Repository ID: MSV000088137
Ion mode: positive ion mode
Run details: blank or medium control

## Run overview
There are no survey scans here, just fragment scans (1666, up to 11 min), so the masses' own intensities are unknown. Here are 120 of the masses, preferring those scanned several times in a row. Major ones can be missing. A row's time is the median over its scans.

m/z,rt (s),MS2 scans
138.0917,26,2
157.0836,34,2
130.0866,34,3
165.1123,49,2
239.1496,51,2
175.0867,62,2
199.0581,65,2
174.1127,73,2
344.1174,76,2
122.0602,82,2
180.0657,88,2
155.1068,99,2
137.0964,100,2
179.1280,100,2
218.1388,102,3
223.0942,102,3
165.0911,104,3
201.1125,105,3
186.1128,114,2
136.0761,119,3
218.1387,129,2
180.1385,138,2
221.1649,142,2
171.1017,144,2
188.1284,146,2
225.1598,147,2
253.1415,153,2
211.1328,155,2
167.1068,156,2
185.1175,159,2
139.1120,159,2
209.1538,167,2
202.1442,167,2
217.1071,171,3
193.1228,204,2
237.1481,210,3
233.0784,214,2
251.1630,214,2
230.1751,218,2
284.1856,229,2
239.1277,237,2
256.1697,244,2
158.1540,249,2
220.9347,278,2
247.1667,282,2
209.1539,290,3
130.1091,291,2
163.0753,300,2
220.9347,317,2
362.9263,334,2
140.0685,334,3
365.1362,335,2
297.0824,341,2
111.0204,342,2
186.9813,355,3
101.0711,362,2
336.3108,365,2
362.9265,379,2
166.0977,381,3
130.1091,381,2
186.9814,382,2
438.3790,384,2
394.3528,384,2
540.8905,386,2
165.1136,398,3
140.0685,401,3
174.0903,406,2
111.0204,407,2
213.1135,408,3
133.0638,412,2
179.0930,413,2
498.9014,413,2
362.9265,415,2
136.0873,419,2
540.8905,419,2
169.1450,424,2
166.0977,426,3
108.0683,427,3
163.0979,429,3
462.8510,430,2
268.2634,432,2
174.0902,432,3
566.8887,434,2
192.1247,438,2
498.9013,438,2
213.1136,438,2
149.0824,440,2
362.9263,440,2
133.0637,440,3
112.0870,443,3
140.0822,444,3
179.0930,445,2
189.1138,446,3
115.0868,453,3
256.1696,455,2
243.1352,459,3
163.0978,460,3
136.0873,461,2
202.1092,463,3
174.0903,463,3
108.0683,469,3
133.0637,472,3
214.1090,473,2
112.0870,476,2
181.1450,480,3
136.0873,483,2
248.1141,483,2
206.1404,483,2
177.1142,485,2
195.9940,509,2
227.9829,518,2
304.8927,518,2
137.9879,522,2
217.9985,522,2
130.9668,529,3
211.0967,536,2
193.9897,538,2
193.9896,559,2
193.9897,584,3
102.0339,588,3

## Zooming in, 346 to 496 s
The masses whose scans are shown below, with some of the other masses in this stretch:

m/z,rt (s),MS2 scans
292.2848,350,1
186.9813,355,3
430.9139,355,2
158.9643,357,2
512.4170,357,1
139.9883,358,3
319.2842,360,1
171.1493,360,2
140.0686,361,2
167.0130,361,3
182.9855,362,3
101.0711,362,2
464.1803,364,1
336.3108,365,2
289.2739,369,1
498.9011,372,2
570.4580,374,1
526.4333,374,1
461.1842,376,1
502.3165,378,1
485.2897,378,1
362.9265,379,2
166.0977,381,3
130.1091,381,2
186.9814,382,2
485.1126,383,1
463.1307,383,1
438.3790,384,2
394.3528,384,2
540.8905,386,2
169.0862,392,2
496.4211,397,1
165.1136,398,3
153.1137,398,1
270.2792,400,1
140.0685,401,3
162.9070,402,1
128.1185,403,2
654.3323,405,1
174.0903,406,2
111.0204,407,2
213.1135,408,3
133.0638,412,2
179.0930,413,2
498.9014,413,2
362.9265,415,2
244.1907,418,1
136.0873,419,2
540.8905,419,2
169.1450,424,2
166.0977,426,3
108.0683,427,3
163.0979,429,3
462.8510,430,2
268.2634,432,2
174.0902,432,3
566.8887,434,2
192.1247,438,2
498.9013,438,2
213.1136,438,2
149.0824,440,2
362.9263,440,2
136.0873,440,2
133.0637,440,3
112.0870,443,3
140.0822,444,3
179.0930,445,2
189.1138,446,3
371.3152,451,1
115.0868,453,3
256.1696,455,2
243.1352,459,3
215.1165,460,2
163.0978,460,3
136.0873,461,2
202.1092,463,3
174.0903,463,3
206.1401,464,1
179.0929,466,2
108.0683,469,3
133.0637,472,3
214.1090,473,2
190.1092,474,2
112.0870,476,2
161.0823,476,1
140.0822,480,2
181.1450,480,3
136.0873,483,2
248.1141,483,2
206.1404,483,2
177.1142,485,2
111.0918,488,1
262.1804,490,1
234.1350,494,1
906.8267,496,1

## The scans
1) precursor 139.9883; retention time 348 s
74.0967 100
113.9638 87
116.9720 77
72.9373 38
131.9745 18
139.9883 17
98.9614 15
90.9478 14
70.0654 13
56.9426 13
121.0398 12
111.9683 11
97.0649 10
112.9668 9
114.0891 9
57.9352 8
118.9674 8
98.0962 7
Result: Likely inorganic or metal-containing ion. This scan alone may not settle the call. Confidence 0.78.

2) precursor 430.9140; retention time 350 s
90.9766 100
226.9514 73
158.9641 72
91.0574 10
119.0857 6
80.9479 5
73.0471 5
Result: Likely salt cluster ion. Confidence 0.84.

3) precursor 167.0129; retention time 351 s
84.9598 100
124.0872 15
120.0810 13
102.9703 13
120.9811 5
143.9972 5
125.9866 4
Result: Reads as calcium adduct ion (CaC5H7N2O2+). Confidence 0.89.

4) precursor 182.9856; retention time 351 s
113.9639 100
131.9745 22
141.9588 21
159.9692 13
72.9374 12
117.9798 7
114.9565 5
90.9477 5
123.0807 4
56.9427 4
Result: Likely inorganic or metal-containing ion. Confidence 0.80.

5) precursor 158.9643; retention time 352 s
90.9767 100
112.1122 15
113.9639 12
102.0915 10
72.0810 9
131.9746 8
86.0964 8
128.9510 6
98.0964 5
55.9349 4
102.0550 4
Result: Likely salt cluster ion. This scan alone may not settle the call. Confidence 0.78.

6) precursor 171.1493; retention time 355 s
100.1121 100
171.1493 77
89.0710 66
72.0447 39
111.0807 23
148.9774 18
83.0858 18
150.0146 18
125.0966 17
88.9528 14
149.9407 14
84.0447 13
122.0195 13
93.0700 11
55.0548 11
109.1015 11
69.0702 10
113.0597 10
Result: C9H19N2O+; most likely C9H18N2O as [M+H]+. No structure assigned. Confidence 0.97.
Peak assignments: 171.1493: C9H19N2O+ precursor | 125.0966: C8H13O+ (loss of CH6N2) | 111.0807: C7H11O+ (loss of C2H8N2) | 109.1015: C8H13+ (loss of CH6N2O) | 100.1121: C6H14N+ (loss of C3H5NO) | 93.0700: C7H9+ | 89.0710: C3H9N2O+ (loss of C6H10) | 84.0447: C4H6NO+ (loss of C5H13N) | 83.0858: C6H11+ (loss of C3H8N2O) | 72.0447: C3H6NO+ (loss of C6H13N) | 69.0702: C5H9+ (loss of C4H10N2O) | 55.0548: C4H7+ (loss of C5H12N2O)

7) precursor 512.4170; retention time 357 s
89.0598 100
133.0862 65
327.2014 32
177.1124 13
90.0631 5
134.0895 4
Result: C26H58NO8+; most likely C26H54O8 as [M+NH4]+. No structure assigned. Confidence 0.96. Class: Organooxygen compounds.
Peak assignments: 327.2014: C14H31O8+ (loss of C12H27N) | 177.1124: C8H17O4+ | 133.0862: C6H13O3+ | 89.0598: C4H9O2+

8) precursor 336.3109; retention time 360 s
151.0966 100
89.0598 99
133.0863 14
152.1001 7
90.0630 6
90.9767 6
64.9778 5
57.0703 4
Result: [M+NH4]+ of C18H38O4; probably Triethylene Glycol Monododecyl Ether, CCCCCCCCCCCCOCCOCCOCCO or a near isomer. Confidence 0.78. Class: Organooxygen compounds.
Peak assignments: 151.0966: C6H15O4+ (loss of C12H27N) | 57.0703: C4H9+

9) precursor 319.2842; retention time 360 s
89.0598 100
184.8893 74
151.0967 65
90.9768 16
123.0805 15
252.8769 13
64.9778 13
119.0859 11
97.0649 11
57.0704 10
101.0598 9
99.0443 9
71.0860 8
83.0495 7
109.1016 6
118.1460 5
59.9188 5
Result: Appears at about the same time as scan 8, and the two masses fit one molecule, C18H38O4, as [M+NH4]+ there and [M+H]+ here. [M+H]+ of C18H38O4; a weak lead is Triethylene Glycol Monododecyl Ether, CCCCCCCCCCCCOCCOCCOCCO or something close to it. Confidence 0.66. Class: Organooxygen compounds.
Peak assignments: 151.0967: C6H15O4+ (loss of C12H24) | 123.0805: C8H11O+ | 119.0859: C9H11+ | 109.1016: C8H13+ | 101.0598: C5H9O2+ | 99.0443: C5H7O2+ | 97.0649: C6H9O+ | 83.0495: C5H7O+ | 71.0860: C5H11+ | 57.0704: C4H9+

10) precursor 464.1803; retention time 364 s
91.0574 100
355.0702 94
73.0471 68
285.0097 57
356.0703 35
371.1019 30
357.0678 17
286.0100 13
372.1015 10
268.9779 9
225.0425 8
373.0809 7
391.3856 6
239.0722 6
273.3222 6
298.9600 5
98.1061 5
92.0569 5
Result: Likely siloxane background ion. Confidence 0.95.

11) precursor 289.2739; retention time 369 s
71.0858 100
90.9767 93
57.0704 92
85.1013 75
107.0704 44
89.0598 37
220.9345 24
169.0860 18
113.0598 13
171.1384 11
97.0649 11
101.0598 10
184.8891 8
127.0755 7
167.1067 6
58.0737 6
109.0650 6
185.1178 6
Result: C17H37O3+; most likely C17H36O3 as [M+H]+. No structure assigned. Confidence 0.92. Class: Organooxygen compounds.
Structure candidates for C17H36O3 [M+H]+, most likely first: 2-(2-tridecoxyethoxy)ethanol, CCCCCCCCCCCCCOCCOCCO 27% | other 73%
Peak assignments: 107.0704: C4H11O3+ (loss of C13H26) | 101.0598: C5H9O2+ | 97.0649: C6H9O+ | 85.1013: C6H13+ | 71.0858: C5H11+ | 57.0704: C4H9+

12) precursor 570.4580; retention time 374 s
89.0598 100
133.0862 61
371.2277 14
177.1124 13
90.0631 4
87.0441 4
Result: C29H64NO9+; most likely C29H60O9 as [M+NH4]+. No structure assigned. Confidence 0.96. Class: Organooxygen compounds.
Structure candidates for C29H60O9 [M+NH4]+, most likely first: CCCCCCCCCCCC(C)OCCOCCOCCOCCOCCOCCOCCOCCO 26% | CCCCCCCCCCCCCOCCOCCOCCOCCOCCOCCOCCOCCO 14% | CCCCCCCCCCC(CC)OCCOCCOCCOCCOCCOCCOCCOCCO (in silico) 4% | CCCCCCC(CCCCCC)OCCOCCOCCOCCOCCOCCOCCOCCO (in silico) 3% | other 53%
Peak assignments: 371.2277: C16H35O9+ (loss of C13H29N) | 177.1124: C8H17O4+ | 133.0862: C6H13O3+ | 89.0598: C4H9O2+ | 87.0441: C4H7O2+

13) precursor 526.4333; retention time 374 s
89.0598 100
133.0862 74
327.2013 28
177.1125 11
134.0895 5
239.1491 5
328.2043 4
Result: C27H60NO8+; most likely C27H56O8 as [M+NH4]+. No structure assigned. Confidence 0.98.
Structure candidates for C27H56O8 [M+NH4]+, most likely first: CCCCCCCCCCCCCOCCOCCOCCOCCOCCOCCOCCO 19% | CCCCCCCCCCCC(C)OCCOCCOCCOCCOCCOCCOCCO (in silico) 10% | other 71%
Peak assignments: 327.2013: C14H31O8+ (loss of C13H29N) | 239.1491: C10H23O6+

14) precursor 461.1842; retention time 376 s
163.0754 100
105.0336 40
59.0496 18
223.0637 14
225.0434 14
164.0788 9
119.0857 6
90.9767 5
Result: Low-mass fragments fit 119.0857 C9H11+, 59.0496 C3H7O+. Formula: undetermined. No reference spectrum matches.

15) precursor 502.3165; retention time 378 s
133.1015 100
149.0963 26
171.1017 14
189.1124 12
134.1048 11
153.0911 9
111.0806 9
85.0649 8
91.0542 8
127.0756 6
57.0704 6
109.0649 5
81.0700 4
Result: C29H40O6, [M+NH4]+: CCCc1ccc(C2OC(C(O)CO)C3OC(c4ccc(CCC)cc4)OC(CCC)C3O2)cc1 or an isomer (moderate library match).
Peak assignments: 189.1124: C9H17O4+ | 171.1017: C9H15O3+ | 153.0911: C9H13O2+ | 149.0963: C10H13O+ | 133.1015: C10H13+ | 109.0649: C7H9O+ | 91.0542: C7H7+ | 85.0649: C5H9O+

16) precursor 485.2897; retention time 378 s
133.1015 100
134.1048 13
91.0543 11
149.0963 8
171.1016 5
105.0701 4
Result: Appears at about the same time as scan 15, and the two masses fit one molecule, C29H40O6, as [M+NH4]+ there and [M+H]+ here. C29H40O6, [M+H]+: CCCc1ccc(C2OC(C(O)CO)C3OC(c4ccc(CCC)cc4)OC(CCC)C3O2)cc1 or an isomer (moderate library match).
Peak assignments: 149.0963: C10H13O+ | 133.1015: C10H13+ | 105.0701: C8H9+ | 91.0543: C7H7+

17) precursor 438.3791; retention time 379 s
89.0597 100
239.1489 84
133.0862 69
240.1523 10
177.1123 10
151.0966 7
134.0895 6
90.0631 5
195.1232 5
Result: C23H52NO6+; most likely C23H48O6 as [M+NH4]+. No structure assigned. Confidence 0.90.
Structure candidates for C23H48O6 [M+NH4]+, most likely first: 2-[2-[2-[2-(2-tridecoxyethoxy)ethoxy]ethoxy]ethoxy]ethanol, CCCCCCCCCCCCCOCCOCCOCCOCCOCCO 13% | CCCCCCCCCCCC(C)OCCOCCOCCOCCOCCO (in silico) 8% | CCCCCCCC(CCCCC)OCCOCCOCCOCCOCCO 3% | other 76%
Peak assignments: 239.1489: C10H23O6+ (loss of C13H29N) | 195.1232: C8H19O5+ | 151.0966: C6H15O4+

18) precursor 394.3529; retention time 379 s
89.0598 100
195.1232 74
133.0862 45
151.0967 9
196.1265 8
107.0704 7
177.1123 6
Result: C21H48NO5+; most likely C21H44O5 as [M+NH4]+. No structure assigned. Confidence 0.98. Class: Organooxygen compounds.
Structure candidates for C21H44O5 [M+NH4]+, most likely first: 2-[2-[2-(2-tridecoxyethoxy)ethoxy]ethoxy]ethanol, CCCCCCCCCCCCCOCCOCCOCCOCCO 13% | 2-[2-[2-(2-tridecan-7-yloxyethoxy)ethoxy]ethoxy]ethanol, CCCCCCC(CCCCCC)OCCOCCOCCOCCO 6% | CCCCCCCCCCCC(C)OCCOCCOCCOCCO (in silico) 4% | other 77%
Peak assignments: 195.1232: C8H19O5+ (loss of C13H29N) | 151.0967: C6H15O4+ | 107.0704: C4H11O3+

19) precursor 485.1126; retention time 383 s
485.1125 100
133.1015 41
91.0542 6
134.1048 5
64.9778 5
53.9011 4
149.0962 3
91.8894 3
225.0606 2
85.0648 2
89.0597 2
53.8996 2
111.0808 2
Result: Best ion formula, uncertain: C23H21F3N2NaO3S+. Another ion of the same compound would help confirm this. Confidence 0.82.
Peak assignments: 485.1125: C23H21F3N2NaO3S+ precursor | 225.0606: C9H9F3N2Na+ | 149.0962: C10H13O+ | 133.1015: C10H13+ | 111.0808: C7H11O+ | 91.0542: C7H7+ | 85.0648: C5H9O+

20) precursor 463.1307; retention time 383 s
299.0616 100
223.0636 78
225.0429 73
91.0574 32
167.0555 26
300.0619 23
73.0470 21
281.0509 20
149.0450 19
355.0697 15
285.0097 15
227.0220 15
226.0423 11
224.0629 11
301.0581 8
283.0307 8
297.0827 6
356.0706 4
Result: C23H25F3N2O5S, [M+H-2H2O]+, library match (level 2). SMILES CC1CN(c2ccc(OC(F)(F)F)cc2)CC(C)N1S(=O)(=O)c1cccc2c1CC(C(=O)O)C2.
Peak assignments: 91.0574: C4H11S+

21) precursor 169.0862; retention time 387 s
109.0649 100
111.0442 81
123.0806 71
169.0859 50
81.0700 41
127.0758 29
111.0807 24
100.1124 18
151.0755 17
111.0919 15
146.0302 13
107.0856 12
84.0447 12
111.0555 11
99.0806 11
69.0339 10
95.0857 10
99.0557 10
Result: C9H13O3+; most likely C9H12O3 as [M+H]+. No structure assigned. Confidence 0.93.
Structure candidates for C9H12O3 [M+H]+, most likely first: 3,5-dimethyl-5-(2-oxopropyl)furan-2-one, CC(=O)CC1(C)C=C(C)C(=O)O1 11% | 3-methyl-2-(3-oxobutyl)-2H-furan-5-one, CC(=O)CCC1OC(=O)C=C1C 9% | 2-(3-oxobutyl)cyclopentane-1,3-dione, CC(=O)CCC1C(=O)CCC1=O 4% | CC(=O)CCC1=C(C)COC1=O (in silico) 4% | other 72%
Peak assignments: 169.0859: C9H13O3+ precursor | 151.0755: C9H11O2+ (loss of H2O) | 127.0758: C7H11O2+ (loss of C2H2O) | 123.0806: C8H11O+ (loss of CH2O2) | 111.0807: C7H11O+ (loss of C2H2O2) | 111.0442: C6H7O2+ (loss of C3H6O) | 109.0649: C7H9O+ (loss of C2H4O2) | 107.0856: C8H11+ (loss of CH2O3) | 99.0806: C6H11O+ (loss of C3H2O2) | 95.0857: C7H11+ (loss of C2H2O3) | 81.0700: C6H9+ (loss of C3H4O3) | 69.0339: C4H5O+ (loss of C5H8O2)

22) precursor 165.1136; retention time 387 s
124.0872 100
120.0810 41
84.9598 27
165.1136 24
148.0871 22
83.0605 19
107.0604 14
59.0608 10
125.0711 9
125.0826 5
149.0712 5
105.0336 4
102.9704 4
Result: The ion is C8H13N4+. Confidence 1.00.
Peak assignments: 165.1136: C8H13N4+ precursor | 148.0871: C8H10N3+ (loss of NH3) | 125.0826: C5H9N4+ (loss of C3H4) | 124.0872: C6H10N3+ (loss of C2H3N) | 107.0604: C6H7N2+ (loss of C2H6N2) | 83.0605: C4H7N2+ (loss of C4H6N2) | 59.0608: C2H7N2+ (loss of C6H6N2)

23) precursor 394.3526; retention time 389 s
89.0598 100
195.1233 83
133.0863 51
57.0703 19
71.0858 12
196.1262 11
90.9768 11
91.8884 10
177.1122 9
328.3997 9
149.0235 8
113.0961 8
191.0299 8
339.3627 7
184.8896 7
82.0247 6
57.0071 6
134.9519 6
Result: C21H48NO5+; most likely C21H44O5 as [M+NH4]+. No structure assigned. Confidence 0.94. Class: Organooxygen compounds.
Structure candidates for C21H44O5 [M+NH4]+, most likely first: 2-[2-[2-(2-tridecoxyethoxy)ethoxy]ethoxy]ethanol, CCCCCCCCCCCCCOCCOCCOCCOCCO 13% | 2-[2-[2-(2-tridecan-7-yloxyethoxy)ethoxy]ethoxy]ethanol, CCCCCCC(CCCCCC)OCCOCCOCCOCCO 6% | CCCCCCCCCCCC(C)OCCOCCOCCOCCO (in silico) 4% | other 77%
Peak assignments: 195.1233: C8H19O5+ (loss of C13H29N) | 113.0961: C7H13O+ | 71.0858: C5H11+ | 57.0703: C4H9+

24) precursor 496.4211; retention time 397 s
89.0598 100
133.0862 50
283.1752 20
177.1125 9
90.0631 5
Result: C26H58NO7+; most likely C26H54O7 as [M+NH4]+. No structure assigned. Confidence 0.91.
Peak assignments: 283.1752: C12H27O7+

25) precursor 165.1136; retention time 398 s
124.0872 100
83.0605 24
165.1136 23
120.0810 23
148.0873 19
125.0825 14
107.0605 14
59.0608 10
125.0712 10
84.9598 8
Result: The ion is C8H13N4+. Confidence 1.00.
Peak assignments: 165.1136: C8H13N4+ precursor | 148.0873: C8H10N3+ (loss of NH3) | 125.0825: C5H9N4+ (loss of C3H4) | 124.0872: C6H10N3+ (loss of C2H3N) | 107.0605: C6H7N2+ (loss of C2H6N2) | 83.0605: C4H7N2+ (loss of C4H6N2) | 59.0608: C2H7N2+ (loss of C6H6N2)

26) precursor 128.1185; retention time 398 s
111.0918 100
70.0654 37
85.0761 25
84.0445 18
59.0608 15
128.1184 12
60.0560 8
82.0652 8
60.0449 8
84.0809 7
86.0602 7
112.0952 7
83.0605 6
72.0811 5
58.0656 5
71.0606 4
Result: The ion is C6H14N3+. Confidence 1.00.
Structure candidates for C6H13N3 [M+H]+, most likely first: 2-(2-methyl-4,5-dihydroimidazol-1-yl)ethanamine, CC1=NCCN1CCN 10% | other 90%
Peak assignments: 128.1184: C6H14N3+ precursor | 111.0918: C6H11N2+ (loss of NH3) | 85.0761: C4H9N2+ (loss of C2H5N) | 84.0809: C5H10N+ (loss of CH4N2) | 83.0605: C4H7N2+ (loss of C2H7N) | 82.0652: C5H8N+ (loss of CH6N2) | 72.0811: C4H10N+ (loss of C2H4N2) | 71.0606: C3H7N2+ (loss of C3H7N) | 70.0654: C4H8N+ (loss of C2H6N2) | 59.0608: C2H7N2+ (loss of C4H7N) | 58.0656: C3H8N+ (loss of C3H6N2)

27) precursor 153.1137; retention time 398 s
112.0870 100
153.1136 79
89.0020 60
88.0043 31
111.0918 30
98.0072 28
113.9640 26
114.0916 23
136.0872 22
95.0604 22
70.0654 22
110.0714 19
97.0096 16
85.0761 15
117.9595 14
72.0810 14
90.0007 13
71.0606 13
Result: The ion is C7H13N4+. Confidence 1.00.
Peak assignments: 153.1136: C7H13N4+ precursor | 136.0872: C7H10N3+ (loss of NH3) | 112.0870: C5H10N3+ (loss of C2H3N) | 111.0918: C6H11N2+ (loss of CH2N2) | 110.0714: C5H8N3+ (loss of C2H5N) | 95.0604: C5H7N2+ (loss of C2H6N2) | 85.0761: C4H9N2+ (loss of C3H4N2) | 72.0810: C4H10N+ (loss of C3H3N3) | 71.0606: C3H7N2+ (loss of C4H6N2) | 70.0654: C4H8N+ (loss of C3H5N3)

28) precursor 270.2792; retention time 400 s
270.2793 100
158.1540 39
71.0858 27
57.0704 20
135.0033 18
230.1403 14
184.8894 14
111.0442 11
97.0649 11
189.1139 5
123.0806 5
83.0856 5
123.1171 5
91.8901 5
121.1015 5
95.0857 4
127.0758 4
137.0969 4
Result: C17H36NO+; most likely C17H35NO as [M+H]+. No structure assigned. Confidence 0.90.
Structure candidates for C17H35NO [M+H]+, most likely first: N-octylnonanamide, CCCCCCCCNC(=O)CCCCCCCC 14% | N,N-bis(2-ethylhexyl)formamide, CCCCC(CC)CN(C=O)CC(CC)CCCC 12% | N,N-dioctylformamide, CCCCCCCCN(C=O)CCCCCCCC 4% | 7-methyl-N-octyloctanamide, CCCCCCCCNC(=O)CCCCCC(C)C 4% | other 66%
Peak assignments: 270.2793: C17H36NO+ precursor | 158.1540: C9H20NO+ (loss of C8H16) | 123.1171: C9H15+ | 121.1015: C9H13+ | 97.0649: C6H9O+ | 95.0857: C7H11+ | 83.0856: C6H11+ (loss of C11H25NO) | 71.0858: C5H11+ (loss of C12H25NO) | 57.0704: C4H9+

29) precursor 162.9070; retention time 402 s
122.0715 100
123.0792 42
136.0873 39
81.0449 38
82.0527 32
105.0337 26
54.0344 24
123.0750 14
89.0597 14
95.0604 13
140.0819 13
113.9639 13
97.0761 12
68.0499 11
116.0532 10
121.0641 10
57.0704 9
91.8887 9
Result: Formula: undetermined. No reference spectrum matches.

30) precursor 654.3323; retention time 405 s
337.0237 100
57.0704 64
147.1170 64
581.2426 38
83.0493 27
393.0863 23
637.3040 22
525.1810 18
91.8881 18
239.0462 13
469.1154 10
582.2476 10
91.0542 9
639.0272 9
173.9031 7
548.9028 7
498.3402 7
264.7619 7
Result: C33H54NO8P2+; most likely C33H50O8P2 as [M+NH4]+. No structure assigned. Confidence 0.74.
Structure candidates for C33H50O8P2 [M+NH4]+, most likely first: CC(C)(C)c1ccc(OP2(=O)OCC3(CO2)COP(=O)(Oc2ccc(C(C)(C)C)cc2C(C)(C)C)OC3)c(C(C)(C)C)c1 39% | other 61%
Peak assignments: 637.3040: C33H51O8P2+ (loss of NH3) | 581.2426: C29H43O8P2+ (loss of C4H11N) | 525.1810: C25H35O8P2+ (loss of C8H19N) | 469.1154: C21H27O8P2+ (loss of C12H27N) | 393.0863: C15H23O8P2+ | 337.0237: C11H15O8P2+ | 239.0462: C11H12O4P+ | 147.1170: C11H15+ | 91.0542: C7H7+ | 83.0493: C5H7O+ | 57.0704: C4H9+

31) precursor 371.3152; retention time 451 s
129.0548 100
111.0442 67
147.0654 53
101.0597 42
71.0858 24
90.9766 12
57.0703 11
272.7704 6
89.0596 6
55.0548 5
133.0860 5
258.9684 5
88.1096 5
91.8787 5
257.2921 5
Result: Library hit: Di(2-ethylhexyl) adipate; C22H42O4; [M+H]+; CCCCC(CC)COC(=O)CCCCC(=O)OCC(CC)CCCC. Belongs to Lipids and lipid-like molecules / Fatty Acyls.
Peak assignments: 147.0654: C6H11O4+ | 129.0548: C6H9O3+ | 111.0442: C6H7O2+ | 101.0597: C5H9O2+ | 71.0858: C5H11+ | 57.0703: C4H9+ (piece *CCCC) | 55.0548: C4H7+

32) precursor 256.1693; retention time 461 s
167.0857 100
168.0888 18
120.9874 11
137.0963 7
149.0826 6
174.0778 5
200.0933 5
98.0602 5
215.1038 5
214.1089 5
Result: The ion is C17H22NO+. Confidence 0.99. Class: Benzene and substituted derivatives.
Peak assignments: 167.0857: C13H11+ (loss of C4H11NO) | 137.0963: C9H13O+ (loss of C8H9N) | 98.0602: C5H8NO+ (loss of C12H14)

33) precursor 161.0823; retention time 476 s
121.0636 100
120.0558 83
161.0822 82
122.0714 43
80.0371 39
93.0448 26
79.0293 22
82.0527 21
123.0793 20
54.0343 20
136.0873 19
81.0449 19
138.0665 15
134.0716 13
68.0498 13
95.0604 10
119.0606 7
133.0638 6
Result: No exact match. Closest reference: a known compound, CCc1noc(C2CN=CNC2)n1 ([M+H-H2O]+ 163.0978), shifted by -2.0157 (-H2). (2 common, 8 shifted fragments) That gives C8H9N4+. The link is tentative.
Peak assignments: 161.0822: C8H9N4+ precursor | 134.0716: C7H8N3+ (loss of HCN) | 122.0714: C6H8N3+ (loss of C2HN) | 121.0636: C6H7N3+• | 120.0558: C6H6N3+ (loss of C2H3N) | 119.0606: C7H7N2+ (loss of CH2N2) | 95.0604: C5H7N2+ (loss of C3H2N2) | 93.0448: C5H5N2+ (loss of C3H4N2) | 81.0449: C4H5N2+ (loss of C4H4N2) | 80.0371: C4H4N2+• | 79.0293: C4H3N2+ (loss of C4H6N2) | 54.0343: C3H4N+ (loss of C5H5N3)

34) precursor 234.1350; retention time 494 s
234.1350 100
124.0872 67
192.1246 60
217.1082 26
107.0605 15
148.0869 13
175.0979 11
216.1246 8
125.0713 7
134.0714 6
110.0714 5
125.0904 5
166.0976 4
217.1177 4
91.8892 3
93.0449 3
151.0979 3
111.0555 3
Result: The ion is C11H16N5O+. Confidence 0.99.
Peak assignments: 234.1350: C11H16N5O+ precursor | 217.1082: C11H13N4O+ (loss of NH3) | 216.1246: C11H14N5+ (loss of H2O) | 192.1246: C9H14N5+ (loss of C2H2O) | 175.0979: C9H11N4+ (loss of C2H5NO) | 166.0976: C8H12N3O+ (loss of C3H4N2) | 151.0979: C7H11N4+ (loss of C4H5NO) | 148.0869: C8H10N3+ (loss of C3H6N2O) | 134.0714: C7H8N3+ (loss of C4H8N2O) | 125.0713: C6H9N2O+ (loss of C5H7N3) | 124.0872: C6H10N3+ (loss of C5H6N2O) | 111.0555: C5H7N2O+ (loss of C6H9N3) | 110.0714: C5H8N3+ (loss of C6H8N2O) | 107.0605: C6H7N2+ (loss of C5H9N3O) | 93.0449: C5H5N2+ (loss of C6H11N3O)

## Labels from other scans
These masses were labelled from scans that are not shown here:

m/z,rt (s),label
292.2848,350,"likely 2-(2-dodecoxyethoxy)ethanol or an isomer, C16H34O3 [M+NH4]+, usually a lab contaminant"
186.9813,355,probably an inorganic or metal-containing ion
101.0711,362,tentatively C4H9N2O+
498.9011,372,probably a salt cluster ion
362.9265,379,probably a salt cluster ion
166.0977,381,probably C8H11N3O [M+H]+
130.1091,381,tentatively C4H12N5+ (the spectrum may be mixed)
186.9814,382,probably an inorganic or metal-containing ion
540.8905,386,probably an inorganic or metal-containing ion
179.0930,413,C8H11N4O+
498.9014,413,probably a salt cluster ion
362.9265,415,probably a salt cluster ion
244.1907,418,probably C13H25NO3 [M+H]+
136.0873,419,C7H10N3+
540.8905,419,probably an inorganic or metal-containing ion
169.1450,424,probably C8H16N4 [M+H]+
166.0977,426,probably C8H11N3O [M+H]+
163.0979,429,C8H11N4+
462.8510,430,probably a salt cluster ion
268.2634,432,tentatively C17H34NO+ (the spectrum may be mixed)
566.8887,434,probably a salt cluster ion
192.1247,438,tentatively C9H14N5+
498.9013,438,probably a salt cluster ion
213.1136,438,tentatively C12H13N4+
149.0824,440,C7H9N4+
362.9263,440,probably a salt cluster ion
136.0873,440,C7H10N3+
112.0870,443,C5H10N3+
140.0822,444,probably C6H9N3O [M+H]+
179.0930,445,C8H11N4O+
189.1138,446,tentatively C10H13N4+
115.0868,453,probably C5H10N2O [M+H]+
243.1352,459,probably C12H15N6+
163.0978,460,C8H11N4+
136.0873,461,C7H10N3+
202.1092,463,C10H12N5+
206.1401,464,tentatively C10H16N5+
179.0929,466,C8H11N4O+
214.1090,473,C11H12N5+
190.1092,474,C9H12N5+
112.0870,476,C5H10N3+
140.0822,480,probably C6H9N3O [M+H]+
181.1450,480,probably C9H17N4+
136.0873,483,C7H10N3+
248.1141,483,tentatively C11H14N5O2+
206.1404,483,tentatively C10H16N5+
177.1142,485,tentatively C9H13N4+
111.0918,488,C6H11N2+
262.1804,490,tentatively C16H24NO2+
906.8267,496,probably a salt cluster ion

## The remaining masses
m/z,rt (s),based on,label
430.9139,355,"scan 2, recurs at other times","probably a salt cluster ion (perhaps background, or a peak's tail)"
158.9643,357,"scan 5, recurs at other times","probably a salt cluster ion (perhaps background, or a peak's tail)"
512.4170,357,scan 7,"probably C26H54O8 [M+NH4]+, in a PEG-type series, so probably a contaminant"
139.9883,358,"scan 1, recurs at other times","probably an inorganic or metal-containing ion (perhaps background, or a peak's tail)"
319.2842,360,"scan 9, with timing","probably [M+H]+ of the molecule that gives 336.3108 (likely Triethylene Glycol Monododecyl Ether or an isomer), usually a lab contaminant"
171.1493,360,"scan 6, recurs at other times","probably C9H18N2O [M+H]+ (perhaps background, or a peak's tail)"
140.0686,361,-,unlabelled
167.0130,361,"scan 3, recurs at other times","probably a calcium adduct ion (perhaps background, or a peak's tail)"
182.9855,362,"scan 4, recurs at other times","probably an inorganic or metal-containing ion (perhaps background, or a peak's tail)"
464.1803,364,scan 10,probably a siloxane background ion
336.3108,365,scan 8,"likely Triethylene Glycol Monododecyl Ether or an isomer, C18H38O4 [M+NH4]+, usually a lab contaminant"
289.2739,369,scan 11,probably C17H36O3 [M+H]+
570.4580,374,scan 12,"probably C29H60O9 [M+NH4]+, in a PEG-type series, so probably a contaminant"
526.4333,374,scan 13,"probably C27H56O8 [M+NH4]+, in a PEG-type series, so probably a contaminant"
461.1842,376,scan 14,unlabelled
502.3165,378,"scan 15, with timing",probably [M+NH4]+ of the molecule that gives 485.2897 (C29H40O6)
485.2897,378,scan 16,"tentatively CCCc1ccc(C2OC(C(O)CO)C3OC(c4ccc(CCC)cc4)OC(CCC)C3O2)cc1 or an isomer, C29H40O6 [M+H]+"
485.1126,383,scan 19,tentatively C23H21F3N2NaO3S+
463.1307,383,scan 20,"putatively CC1CN(c2ccc(OC(F)(F)F)cc2)CC(C)N1S(=O)(=O)c1cccc2c1CC(C(=O)O)C2, C23H25F3N2O5S [M+H-2H2O]+"
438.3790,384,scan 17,"probably C23H48O6 [M+NH4]+, in a PEG-type series, so probably a contaminant"
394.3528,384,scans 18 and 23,"probably C21H44O5 [M+NH4]+, in a PEG-type series, so probably a contaminant"
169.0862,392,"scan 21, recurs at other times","probably C9H12O3 [M+H]+ (perhaps background, or a peak's tail)"
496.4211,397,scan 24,probably C26H54O7 [M+NH4]+
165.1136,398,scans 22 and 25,C8H13N4+
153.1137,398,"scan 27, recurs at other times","C7H13N4+ (perhaps background, or a peak's tail)"
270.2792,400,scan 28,probably C17H35NO [M+H]+
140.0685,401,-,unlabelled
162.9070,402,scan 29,unlabelled
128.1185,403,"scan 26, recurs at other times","C6H14N3+ (perhaps background, or a peak's tail)"
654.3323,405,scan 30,probably C33H50O8P2 [M+NH4]+
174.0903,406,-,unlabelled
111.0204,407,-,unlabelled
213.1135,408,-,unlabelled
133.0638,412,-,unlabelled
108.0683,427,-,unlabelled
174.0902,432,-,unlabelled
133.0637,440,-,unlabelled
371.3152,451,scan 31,"putatively Di(2-ethylhexyl) adipate, C22H42O4 [M+H]+, usually a lab contaminant"
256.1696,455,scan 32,C17H22NO+
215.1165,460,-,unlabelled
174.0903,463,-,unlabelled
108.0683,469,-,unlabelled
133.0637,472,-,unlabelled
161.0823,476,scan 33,C8H9N4+
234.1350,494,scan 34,C11H16N5O+

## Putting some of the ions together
- At 365 s, 2 masses probably come from one molecule, likely Triethylene Glycol Monododecyl Ether or an isomer (C18H38O4), usually a lab contaminant: 336.3108 [M+NH4]+ and 319.2842 [M+H]+.
- At 378 s, 2 masses probably come from one molecule, tentatively CCCc1ccc(C2OC(C(O)CO)C3OC(c4ccc(CCC)cc4)OC(CCC)C3O2)cc1 or an isomer (C29H40O6): 485.2897 [M+H]+ and 502.3165 [M+NH4]+.